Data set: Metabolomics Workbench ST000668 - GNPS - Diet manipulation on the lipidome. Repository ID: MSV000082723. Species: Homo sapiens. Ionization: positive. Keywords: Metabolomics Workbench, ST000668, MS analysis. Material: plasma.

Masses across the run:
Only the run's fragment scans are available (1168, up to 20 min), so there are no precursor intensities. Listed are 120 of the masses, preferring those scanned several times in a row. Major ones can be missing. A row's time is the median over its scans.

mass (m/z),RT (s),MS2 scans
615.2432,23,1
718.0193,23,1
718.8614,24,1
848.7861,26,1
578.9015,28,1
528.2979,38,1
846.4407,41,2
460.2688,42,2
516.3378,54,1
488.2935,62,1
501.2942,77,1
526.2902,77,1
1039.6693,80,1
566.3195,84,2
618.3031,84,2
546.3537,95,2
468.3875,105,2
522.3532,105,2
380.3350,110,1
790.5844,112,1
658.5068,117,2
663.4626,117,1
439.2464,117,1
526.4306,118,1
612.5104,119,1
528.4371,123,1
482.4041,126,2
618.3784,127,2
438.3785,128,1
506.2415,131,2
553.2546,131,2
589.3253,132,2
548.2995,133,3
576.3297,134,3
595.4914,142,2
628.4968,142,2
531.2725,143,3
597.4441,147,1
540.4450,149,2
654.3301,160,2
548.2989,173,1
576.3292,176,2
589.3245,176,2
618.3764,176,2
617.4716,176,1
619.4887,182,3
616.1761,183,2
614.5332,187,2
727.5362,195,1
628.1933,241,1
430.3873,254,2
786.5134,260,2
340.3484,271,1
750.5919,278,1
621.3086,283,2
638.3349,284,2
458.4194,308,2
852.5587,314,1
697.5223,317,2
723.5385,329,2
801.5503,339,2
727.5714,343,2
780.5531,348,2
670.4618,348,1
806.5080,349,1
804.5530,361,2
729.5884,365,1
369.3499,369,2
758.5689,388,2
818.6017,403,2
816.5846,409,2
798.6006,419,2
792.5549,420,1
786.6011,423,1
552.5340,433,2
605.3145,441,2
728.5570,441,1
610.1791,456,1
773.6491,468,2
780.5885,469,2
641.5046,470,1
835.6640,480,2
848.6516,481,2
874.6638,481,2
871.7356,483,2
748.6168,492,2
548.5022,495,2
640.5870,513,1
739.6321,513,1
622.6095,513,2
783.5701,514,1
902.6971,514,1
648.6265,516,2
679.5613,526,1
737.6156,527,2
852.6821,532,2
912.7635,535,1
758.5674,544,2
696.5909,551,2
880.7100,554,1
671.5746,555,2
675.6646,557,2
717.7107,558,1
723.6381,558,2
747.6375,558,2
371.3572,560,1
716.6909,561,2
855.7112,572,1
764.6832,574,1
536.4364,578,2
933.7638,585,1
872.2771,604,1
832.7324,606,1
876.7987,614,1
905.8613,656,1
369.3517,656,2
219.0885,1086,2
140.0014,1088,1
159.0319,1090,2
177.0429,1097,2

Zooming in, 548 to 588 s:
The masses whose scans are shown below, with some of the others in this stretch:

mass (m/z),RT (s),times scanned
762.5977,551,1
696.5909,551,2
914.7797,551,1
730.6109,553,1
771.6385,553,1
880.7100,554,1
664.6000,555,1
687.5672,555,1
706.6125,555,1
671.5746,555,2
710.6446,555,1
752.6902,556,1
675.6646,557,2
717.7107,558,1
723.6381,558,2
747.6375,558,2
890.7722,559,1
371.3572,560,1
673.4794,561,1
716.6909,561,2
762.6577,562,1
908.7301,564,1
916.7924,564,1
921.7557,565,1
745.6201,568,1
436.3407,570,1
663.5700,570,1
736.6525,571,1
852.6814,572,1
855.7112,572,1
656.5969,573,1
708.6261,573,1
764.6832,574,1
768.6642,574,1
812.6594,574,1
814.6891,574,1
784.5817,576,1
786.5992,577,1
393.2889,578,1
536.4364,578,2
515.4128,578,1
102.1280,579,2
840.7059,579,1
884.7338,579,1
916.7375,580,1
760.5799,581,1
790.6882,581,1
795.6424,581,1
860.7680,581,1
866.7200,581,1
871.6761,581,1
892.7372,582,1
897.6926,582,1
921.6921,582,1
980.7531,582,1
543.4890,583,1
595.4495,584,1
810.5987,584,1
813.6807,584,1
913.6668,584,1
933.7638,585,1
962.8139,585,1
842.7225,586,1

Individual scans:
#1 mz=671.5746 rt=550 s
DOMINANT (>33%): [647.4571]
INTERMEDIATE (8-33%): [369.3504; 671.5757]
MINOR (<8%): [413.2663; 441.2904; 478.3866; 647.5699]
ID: Composition C47H75O2+; not identified further. This scan alone may not settle the call. Some main peaks are unassigned, so the spectrum may be mixed.

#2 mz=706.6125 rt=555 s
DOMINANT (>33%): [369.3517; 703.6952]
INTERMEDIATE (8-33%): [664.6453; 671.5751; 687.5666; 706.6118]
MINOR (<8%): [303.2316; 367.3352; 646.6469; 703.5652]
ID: [M+NH4]+ of CE 20:4;O, C47H76O3.
Peaks:
- 303.2316 = C20H31O2+
- 367.3352 = C27H43+
- 369.3517 = C27H45+
- 671.5751 = C47H75O2+ (loss of H2O + NH3)
- 706.6118 = C47H80NO3+ (precursor)

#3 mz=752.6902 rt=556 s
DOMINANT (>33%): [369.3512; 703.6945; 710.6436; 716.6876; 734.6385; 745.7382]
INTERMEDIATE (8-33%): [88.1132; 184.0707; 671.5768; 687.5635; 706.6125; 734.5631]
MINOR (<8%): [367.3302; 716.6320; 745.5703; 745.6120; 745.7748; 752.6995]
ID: Mass differences fit C3H6 to 710.6436. Small ions: 88.1132 C5H14N+.

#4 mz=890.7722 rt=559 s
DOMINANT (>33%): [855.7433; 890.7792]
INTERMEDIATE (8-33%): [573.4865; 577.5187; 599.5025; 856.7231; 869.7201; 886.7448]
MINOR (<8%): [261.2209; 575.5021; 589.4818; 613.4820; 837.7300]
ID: Likely formula C55H100O7 ([M+NH4]+, ion C55H104NO7+). Class: Glycerolipids.
Peaks:
- 261.2209 = C18H29O+
- 573.4865 = C37H65O4+
- 575.5021 = C37H67O4+
- 577.5187 = C37H69O4+
- 837.7300 = C55H97O5+ (loss of 2 H2O + NH3)
- 855.7433 = C55H99O6+ (loss of H2O + NH3)
- 890.7792 = C55H104NO7+ (precursor)

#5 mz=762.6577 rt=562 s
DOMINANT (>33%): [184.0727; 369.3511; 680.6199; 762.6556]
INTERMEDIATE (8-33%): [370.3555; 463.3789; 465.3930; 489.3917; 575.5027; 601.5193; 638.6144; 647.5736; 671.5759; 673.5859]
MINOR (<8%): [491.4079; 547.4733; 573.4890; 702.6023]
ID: Formula only (level 4): ion C47H88NO6+; adduct uncertain.
Peaks:
- 369.3511 = C27H45+
- 463.3789 = C29H51O4+
- 465.3930 = C29H53O4+
- 489.3917 = C31H53O4+
- 491.4079 = C31H55O4+
- 547.4733 = C35H63O4+
- 573.4890 = C37H65O4+
- 575.5027 = C37H67O4+
- 601.5193 = C39H69O4+
- 647.5736 = C45H75O2+
- 673.5859 = C47H77O2+
- 680.6199 = C42H82NO5+ (loss of C5H6O)
- 702.6023 = C44H80NO5+ (loss of C3H8O)
- 762.6556 = C47H88NO6+ (precursor)

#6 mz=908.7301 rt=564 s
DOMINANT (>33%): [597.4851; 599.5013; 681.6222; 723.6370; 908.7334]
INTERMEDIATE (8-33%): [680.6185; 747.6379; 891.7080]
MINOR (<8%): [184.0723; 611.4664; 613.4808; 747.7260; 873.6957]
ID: Composition C57H98NO7+; not identified further. Class: Glycerolipids. This scan alone may not settle the call.
Peaks:
- 597.4851 = C39H65O4+
- 599.5013 = C39H67O4+
- 611.4664 = C39H63O5+
- 680.6185 = C42H82NO5+
- 681.6222 = C46H81O3+
- 747.6379 = C54H83O+
- 891.7080 = C57H95O7+ (loss of NH3)
- 908.7334 = C57H98NO7+ (precursor)

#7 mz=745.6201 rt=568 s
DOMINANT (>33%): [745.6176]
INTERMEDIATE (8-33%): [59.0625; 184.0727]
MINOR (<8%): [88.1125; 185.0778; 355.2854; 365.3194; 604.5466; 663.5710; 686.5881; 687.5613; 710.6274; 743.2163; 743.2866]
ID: Lipid: SM 37:1;O2 (C42H85N2O6P, [M+H]+).
Peaks:
- 88.1125 = C5H14N+
- 184.0727 = C5H15NO4P+
- 686.5881 = C40H81NO5P+ (loss of C2H5NO)
- 687.5613 = C40H80O6P+ (loss of C2H6N2)
- 745.6176 = C42H86N2O6P+ (precursor)

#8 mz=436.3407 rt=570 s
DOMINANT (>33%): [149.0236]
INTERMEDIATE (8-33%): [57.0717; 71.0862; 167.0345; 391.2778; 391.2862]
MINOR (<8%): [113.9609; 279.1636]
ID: Likely formula C26H42O4 ([M+NH4]+, ion C26H46NO4+). Class: Benzene and substituted derivatives.
Peaks:
- 71.0862 = C5H11+
- 149.0236 = C8H5O3+
- 167.0345 = C8H7O4+
- 391.2862 = C24H39O4+ (loss of C2H7N)
Candidates for C26H42O4 [M+NH4]+, with the chance of each:
- 11% Dinonyl phthalate, CCCCCCCCCOC(=O)c1ccccc1C(=O)OCCCCCCCCC
- 5% Octyl decyl phthalate, CCCCCCCCCCOC(=O)c1ccccc1C(=O)OCCCCCCCC
- 4% 1-O-heptyl 2-O-undecyl benzene-1,2-dicarboxylate, CCCCCCCCCCCOC(=O)c1ccccc1C(=O)OCCCCCCC
- 3% bis(2-ethylheptyl) benzene-1,2-dicarboxylate, CCCCCC(CC)COC(=O)c1ccccc1C(=O)OCC(CC)CCCCC
- 77% other

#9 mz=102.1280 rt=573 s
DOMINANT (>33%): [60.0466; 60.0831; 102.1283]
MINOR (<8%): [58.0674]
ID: Ion formula probably C6H16N+.

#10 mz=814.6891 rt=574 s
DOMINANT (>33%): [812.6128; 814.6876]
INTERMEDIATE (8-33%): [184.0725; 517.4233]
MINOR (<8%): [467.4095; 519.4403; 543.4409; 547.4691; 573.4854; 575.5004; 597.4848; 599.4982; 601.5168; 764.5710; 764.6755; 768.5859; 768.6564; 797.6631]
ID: Level 4: C51H92NO6+.
Peaks:
- 467.4095 = C29H55O4+
- 517.4233 = C33H57O4+
- 519.4403 = C33H59O4+
- 543.4409 = C35H59O4+
- 547.4691 = C35H63O4+
- 573.4854 = C37H65O4+
- 575.5004 = C37H67O4+
- 597.4848 = C39H65O4+
- 599.4982 = C39H67O4+
- 601.5168 = C39H69O4+
- 764.6755 = C47H90NO6+ (loss of C4H2)
- 797.6631 = C51H89O6+ (loss of NH3)
- 814.6876 = C51H92NO6+ (precursor)

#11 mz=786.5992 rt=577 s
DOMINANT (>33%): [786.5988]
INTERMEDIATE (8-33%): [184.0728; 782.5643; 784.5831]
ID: phosphatidylcholine; PC 36:2; C44H84NO8P; [M+H]+.
Peaks:
- 184.0728 = C5H15NO4P+
- 786.5988 = C44H85NO8P+ (precursor)

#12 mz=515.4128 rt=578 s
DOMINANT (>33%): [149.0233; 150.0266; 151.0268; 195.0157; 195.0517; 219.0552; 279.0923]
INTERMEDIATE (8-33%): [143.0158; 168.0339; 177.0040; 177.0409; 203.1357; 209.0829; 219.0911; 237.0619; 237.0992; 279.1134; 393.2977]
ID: Ion formula probably C33H55O4+. This scan alone may not settle the call. Some main peaks are unassigned, so the spectrum may be mixed.

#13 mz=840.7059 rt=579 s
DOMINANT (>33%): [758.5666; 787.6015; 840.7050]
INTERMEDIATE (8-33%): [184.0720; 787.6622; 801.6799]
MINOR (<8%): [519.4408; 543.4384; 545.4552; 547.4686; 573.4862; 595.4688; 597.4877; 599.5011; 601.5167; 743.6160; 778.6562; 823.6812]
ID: Level 4: C53H94NO6+.
Peaks:
- 519.4408 = C33H59O4+
- 543.4384 = C35H59O4+
- 545.4552 = C35H61O4+
- 547.4686 = C35H63O4+
- 573.4862 = C37H65O4+
- 595.4688 = C39H63O4+
- 597.4877 = C39H65O4+
- 599.5011 = C39H67O4+
- 601.5167 = C39H69O4+
- 743.6160 = C47H83O6+ (loss of C6H11N)
- 787.6622 = C53H87O4+ (loss of 2 H2O + NH3)
- 823.6812 = C53H91O6+ (loss of NH3)
- 840.7050 = C53H94NO6+ (precursor)

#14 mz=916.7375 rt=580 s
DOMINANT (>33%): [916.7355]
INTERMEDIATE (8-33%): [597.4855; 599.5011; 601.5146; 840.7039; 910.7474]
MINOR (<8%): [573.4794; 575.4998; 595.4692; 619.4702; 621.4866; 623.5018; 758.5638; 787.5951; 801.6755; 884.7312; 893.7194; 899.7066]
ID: Ion formula probably C59H98NO6+.
Peaks:
- 575.4998 = C37H67O4+
- 595.4692 = C39H63O4+
- 597.4855 = C39H65O4+
- 599.5011 = C39H67O4+
- 601.5146 = C39H69O4+
- 619.4702 = C41H63O4+
- 621.4866 = C41H65O4+
- 623.5018 = C41H67O4+
- 758.5638 = C49H76NO5+
- 801.6755 = C54H89O4+
- 840.7039 = C53H94NO6+ (loss of C6H4)
- 899.7066 = C59H95O6+ (loss of NH3)
- 916.7355 = C59H98NO6+ (precursor)

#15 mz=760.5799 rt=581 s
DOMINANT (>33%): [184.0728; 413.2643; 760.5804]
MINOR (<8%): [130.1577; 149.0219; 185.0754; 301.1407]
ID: phosphatidylcholine; PC 34:1; C42H82NO8P; [M+H]+.
Peaks:
- 130.1577 = C8H20N+
- 149.0219 = C8H5O3+
- 184.0728 = C5H15NO4P+
- 760.5804 = C42H83NO8P+ (precursor)

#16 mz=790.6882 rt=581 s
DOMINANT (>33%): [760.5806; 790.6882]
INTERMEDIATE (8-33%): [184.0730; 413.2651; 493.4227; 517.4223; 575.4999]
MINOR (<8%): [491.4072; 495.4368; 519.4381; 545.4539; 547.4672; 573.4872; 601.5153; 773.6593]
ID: [M+NH4]+ of TG 46:3, C49H88O6 (rule-based lipid annotation).
Peaks:
- 413.2651 = C26H37O4+
- 491.4072 = C31H55O4+
- 493.4227 = C31H57O4+
- 495.4368 = C31H59O4+
- 517.4223 = C33H57O4+
- 519.4381 = C33H59O4+
- 545.4539 = C35H61O4+
- 573.4872 = C37H65O4+
- 575.4999 = C37H67O4+
- 601.5153 = C39H69O4+
- 773.6593 = C49H89O6+ (loss of NH3)
- 790.6882 = C49H92NO6+ (precursor)

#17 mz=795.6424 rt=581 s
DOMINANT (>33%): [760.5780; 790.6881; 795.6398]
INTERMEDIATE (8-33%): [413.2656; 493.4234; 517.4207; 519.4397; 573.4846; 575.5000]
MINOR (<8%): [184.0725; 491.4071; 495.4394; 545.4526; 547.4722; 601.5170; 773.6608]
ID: Comes out with scan 16, and the two masses fit one molecule, C49H88O6, as [M+NH4]+ there and [M+Na]+ here. So this ion is probably C49H88NaO6+.

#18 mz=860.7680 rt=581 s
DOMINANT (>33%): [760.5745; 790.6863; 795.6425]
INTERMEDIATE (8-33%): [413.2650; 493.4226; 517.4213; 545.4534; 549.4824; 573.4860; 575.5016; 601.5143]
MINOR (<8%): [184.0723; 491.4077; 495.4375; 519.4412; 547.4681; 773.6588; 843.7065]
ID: Ion formula probably C54H102NO6+.
Peaks:
- 413.2650 = C26H37O4+
- 491.4077 = C31H55O4+
- 493.4226 = C31H57O4+
- 495.4375 = C31H59O4+
- 517.4213 = C33H57O4+
- 519.4412 = C33H59O4+
- 545.4534 = C35H61O4+
- 547.4681 = C35H63O4+
- 549.4824 = C35H65O4+
- 573.4860 = C37H65O4+
- 575.5016 = C37H67O4+
- 601.5143 = C39H69O4+
- 773.6588 = C49H89O6+ (loss of C5H13N)
- 790.6863 = C49H92NO6+ (loss of C5H10)

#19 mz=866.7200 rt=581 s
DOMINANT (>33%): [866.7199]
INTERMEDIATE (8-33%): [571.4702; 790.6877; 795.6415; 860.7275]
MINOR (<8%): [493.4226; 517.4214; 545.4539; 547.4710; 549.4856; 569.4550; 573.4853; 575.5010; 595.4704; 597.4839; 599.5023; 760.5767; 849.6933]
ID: Composition C55H96NO6+; not identified further. Class: Glycerolipids.
Peaks:
- 493.4226 = C31H57O4+
- 517.4214 = C33H57O4+
- 545.4539 = C35H61O4+
- 547.4710 = C35H63O4+
- 549.4856 = C35H65O4+
- 569.4550 = C37H61O4+
- 571.4702 = C37H63O4+
- 573.4853 = C37H65O4+
- 575.5010 = C37H67O4+
- 595.4704 = C39H63O4+
- 597.4839 = C39H65O4+
- 599.5023 = C39H67O4+
- 790.6877 = C49H92NO6+ (loss of C6H4)
- 795.6415 = C51H87O6+ (loss of C4H9N)
- 849.6933 = C55H93O6+ (loss of NH3)
- 866.7199 = C55H96NO6+ (precursor)

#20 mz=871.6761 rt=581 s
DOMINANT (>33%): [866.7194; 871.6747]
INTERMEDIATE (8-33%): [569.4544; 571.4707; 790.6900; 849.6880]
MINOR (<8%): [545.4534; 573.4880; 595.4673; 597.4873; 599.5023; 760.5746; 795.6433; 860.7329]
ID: Ion formula probably C55H92NaO6+. Some main peaks are unassigned, so the spectrum may be mixed.

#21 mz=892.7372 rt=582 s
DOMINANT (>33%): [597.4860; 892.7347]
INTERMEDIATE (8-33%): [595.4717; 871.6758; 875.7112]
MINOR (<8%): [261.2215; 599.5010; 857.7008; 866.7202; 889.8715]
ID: Level 3: TG 54:8 | C57H94O6 | [M+NH4]+.
Peaks:
- 261.2215 = C18H29O+
- 595.4717 = C39H63O4+
- 597.4860 = C39H65O4+
- 599.5010 = C39H67O4+
- 857.7008 = C57H93O5+ (loss of H2O + NH3)
- 866.7202 = C55H96NO6+ (loss of C2H2)
- 875.7112 = C57H95O6+ (loss of NH3)
- 892.7347 = C57H98NO6+ (precursor)

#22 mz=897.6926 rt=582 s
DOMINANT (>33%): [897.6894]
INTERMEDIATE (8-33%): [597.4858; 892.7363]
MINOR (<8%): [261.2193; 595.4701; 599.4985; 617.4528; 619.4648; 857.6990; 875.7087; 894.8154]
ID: Elutes with scan 21, and the two masses fit one molecule, C57H94O6, as [M+NH4]+ there and [M+Na]+ here. So this ion is probably C57H94NaO6+.
Peaks:
- 619.4648 = C39H64NaO4+
- 897.6894 = C57H94NaO6+ (precursor)

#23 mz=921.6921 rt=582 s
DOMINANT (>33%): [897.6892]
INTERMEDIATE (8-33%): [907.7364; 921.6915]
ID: Composition C59H94NaO6+; not identified further. This ion alone may not settle the call.

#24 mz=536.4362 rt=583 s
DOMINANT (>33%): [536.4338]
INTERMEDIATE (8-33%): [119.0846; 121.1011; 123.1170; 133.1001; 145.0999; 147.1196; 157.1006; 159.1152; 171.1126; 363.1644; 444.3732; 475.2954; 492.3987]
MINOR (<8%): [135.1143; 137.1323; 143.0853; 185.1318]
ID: Small ions: 143.0853 C11H11+, 137.1323 C10H17+, 123.1170 C9H15+, 121.1011 C9H13+.

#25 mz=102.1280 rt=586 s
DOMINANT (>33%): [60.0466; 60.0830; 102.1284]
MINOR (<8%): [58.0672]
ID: Ion formula probably C6H16N+.

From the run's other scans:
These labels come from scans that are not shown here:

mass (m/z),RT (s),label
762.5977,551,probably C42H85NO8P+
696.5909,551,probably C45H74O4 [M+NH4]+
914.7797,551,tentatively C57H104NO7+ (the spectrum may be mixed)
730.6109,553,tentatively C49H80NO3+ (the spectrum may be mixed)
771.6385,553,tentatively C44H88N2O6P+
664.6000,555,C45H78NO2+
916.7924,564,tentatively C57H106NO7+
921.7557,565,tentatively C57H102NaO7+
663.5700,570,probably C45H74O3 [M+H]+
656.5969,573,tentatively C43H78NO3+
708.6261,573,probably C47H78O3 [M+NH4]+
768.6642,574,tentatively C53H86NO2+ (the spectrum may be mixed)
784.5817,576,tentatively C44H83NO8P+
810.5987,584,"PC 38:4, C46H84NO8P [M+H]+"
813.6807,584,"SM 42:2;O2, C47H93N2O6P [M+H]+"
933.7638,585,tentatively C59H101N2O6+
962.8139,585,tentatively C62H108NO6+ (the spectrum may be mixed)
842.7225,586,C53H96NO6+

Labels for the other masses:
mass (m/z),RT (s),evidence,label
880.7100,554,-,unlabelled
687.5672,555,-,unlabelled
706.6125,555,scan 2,"CE 20:4;O, C47H76O3 [M+NH4]+"
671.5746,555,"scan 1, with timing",probably [M+H-H2O]+ of the molecule that gives 706.6125 (CE 20:4;O)
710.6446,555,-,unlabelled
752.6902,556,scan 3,unlabelled
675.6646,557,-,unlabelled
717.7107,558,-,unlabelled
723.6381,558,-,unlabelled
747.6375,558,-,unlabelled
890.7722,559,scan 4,probably C55H100O7 [M+NH4]+
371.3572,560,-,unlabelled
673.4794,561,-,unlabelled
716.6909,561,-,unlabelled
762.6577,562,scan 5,C47H88NO6+
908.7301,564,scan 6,probably C57H98NO7+
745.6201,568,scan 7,"SM 37:1;O2, C42H85N2O6P [M+H]+"
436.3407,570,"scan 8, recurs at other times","probably C26H42O4 [M+NH4]+ (perhaps background, or a peak's tail)"
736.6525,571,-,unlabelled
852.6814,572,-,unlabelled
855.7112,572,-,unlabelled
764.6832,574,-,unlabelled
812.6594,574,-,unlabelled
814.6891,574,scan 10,C51H92NO6+
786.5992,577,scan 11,"PC 36:2, C44H84NO8P [M+H]+"
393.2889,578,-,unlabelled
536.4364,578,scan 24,unlabelled
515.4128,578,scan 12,tentatively C33H55O4+ (the spectrum may be mixed)
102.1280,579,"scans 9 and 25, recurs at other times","tentatively C6H16N+ (perhaps background, or a peak's tail)"
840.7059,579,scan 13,C53H94NO6+
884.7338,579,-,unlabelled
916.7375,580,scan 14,tentatively C59H98NO6+
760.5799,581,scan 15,"PC 34:1, C42H82NO8P [M+H]+"
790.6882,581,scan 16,"TG 46:3, C49H88O6 [M+NH4]+"
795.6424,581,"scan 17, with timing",probably [M+Na]+ of the molecule that gives 790.6882 (TG 46:3)
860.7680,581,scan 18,tentatively C54H102NO6+
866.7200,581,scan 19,C55H96NO6+
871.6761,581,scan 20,tentatively C55H92NaO6+ (the spectrum may be mixed)
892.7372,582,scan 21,"TG 54:8, C57H94O6 [M+NH4]+"
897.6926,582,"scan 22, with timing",probably [M+Na]+ of the molecule that gives 892.7372 (TG 54:8)
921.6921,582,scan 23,probably C59H94NaO6+
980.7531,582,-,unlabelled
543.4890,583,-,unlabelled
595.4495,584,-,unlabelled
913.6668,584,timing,probably [M+K]+ of the molecule that gives 892.7372 (TG 54:8)

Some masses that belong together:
- At 555 s, 2 masses probably come from one molecule, CE 20:4;O (C47H76O3): 706.6125 [M+NH4]+ and 671.5746 [M+H-H2O]+.
- At 581 s, 2 masses probably come from one molecule, TG 46:3 (C49H88O6): 790.6882 [M+NH4]+ and 795.6424 [M+Na]+.
- At 582 s, 3 masses probably come from one molecule, TG 54:8 (C57H94O6): 892.7372 [M+NH4]+, 897.6926 [M+Na]+ and 913.6668 [M+K]+.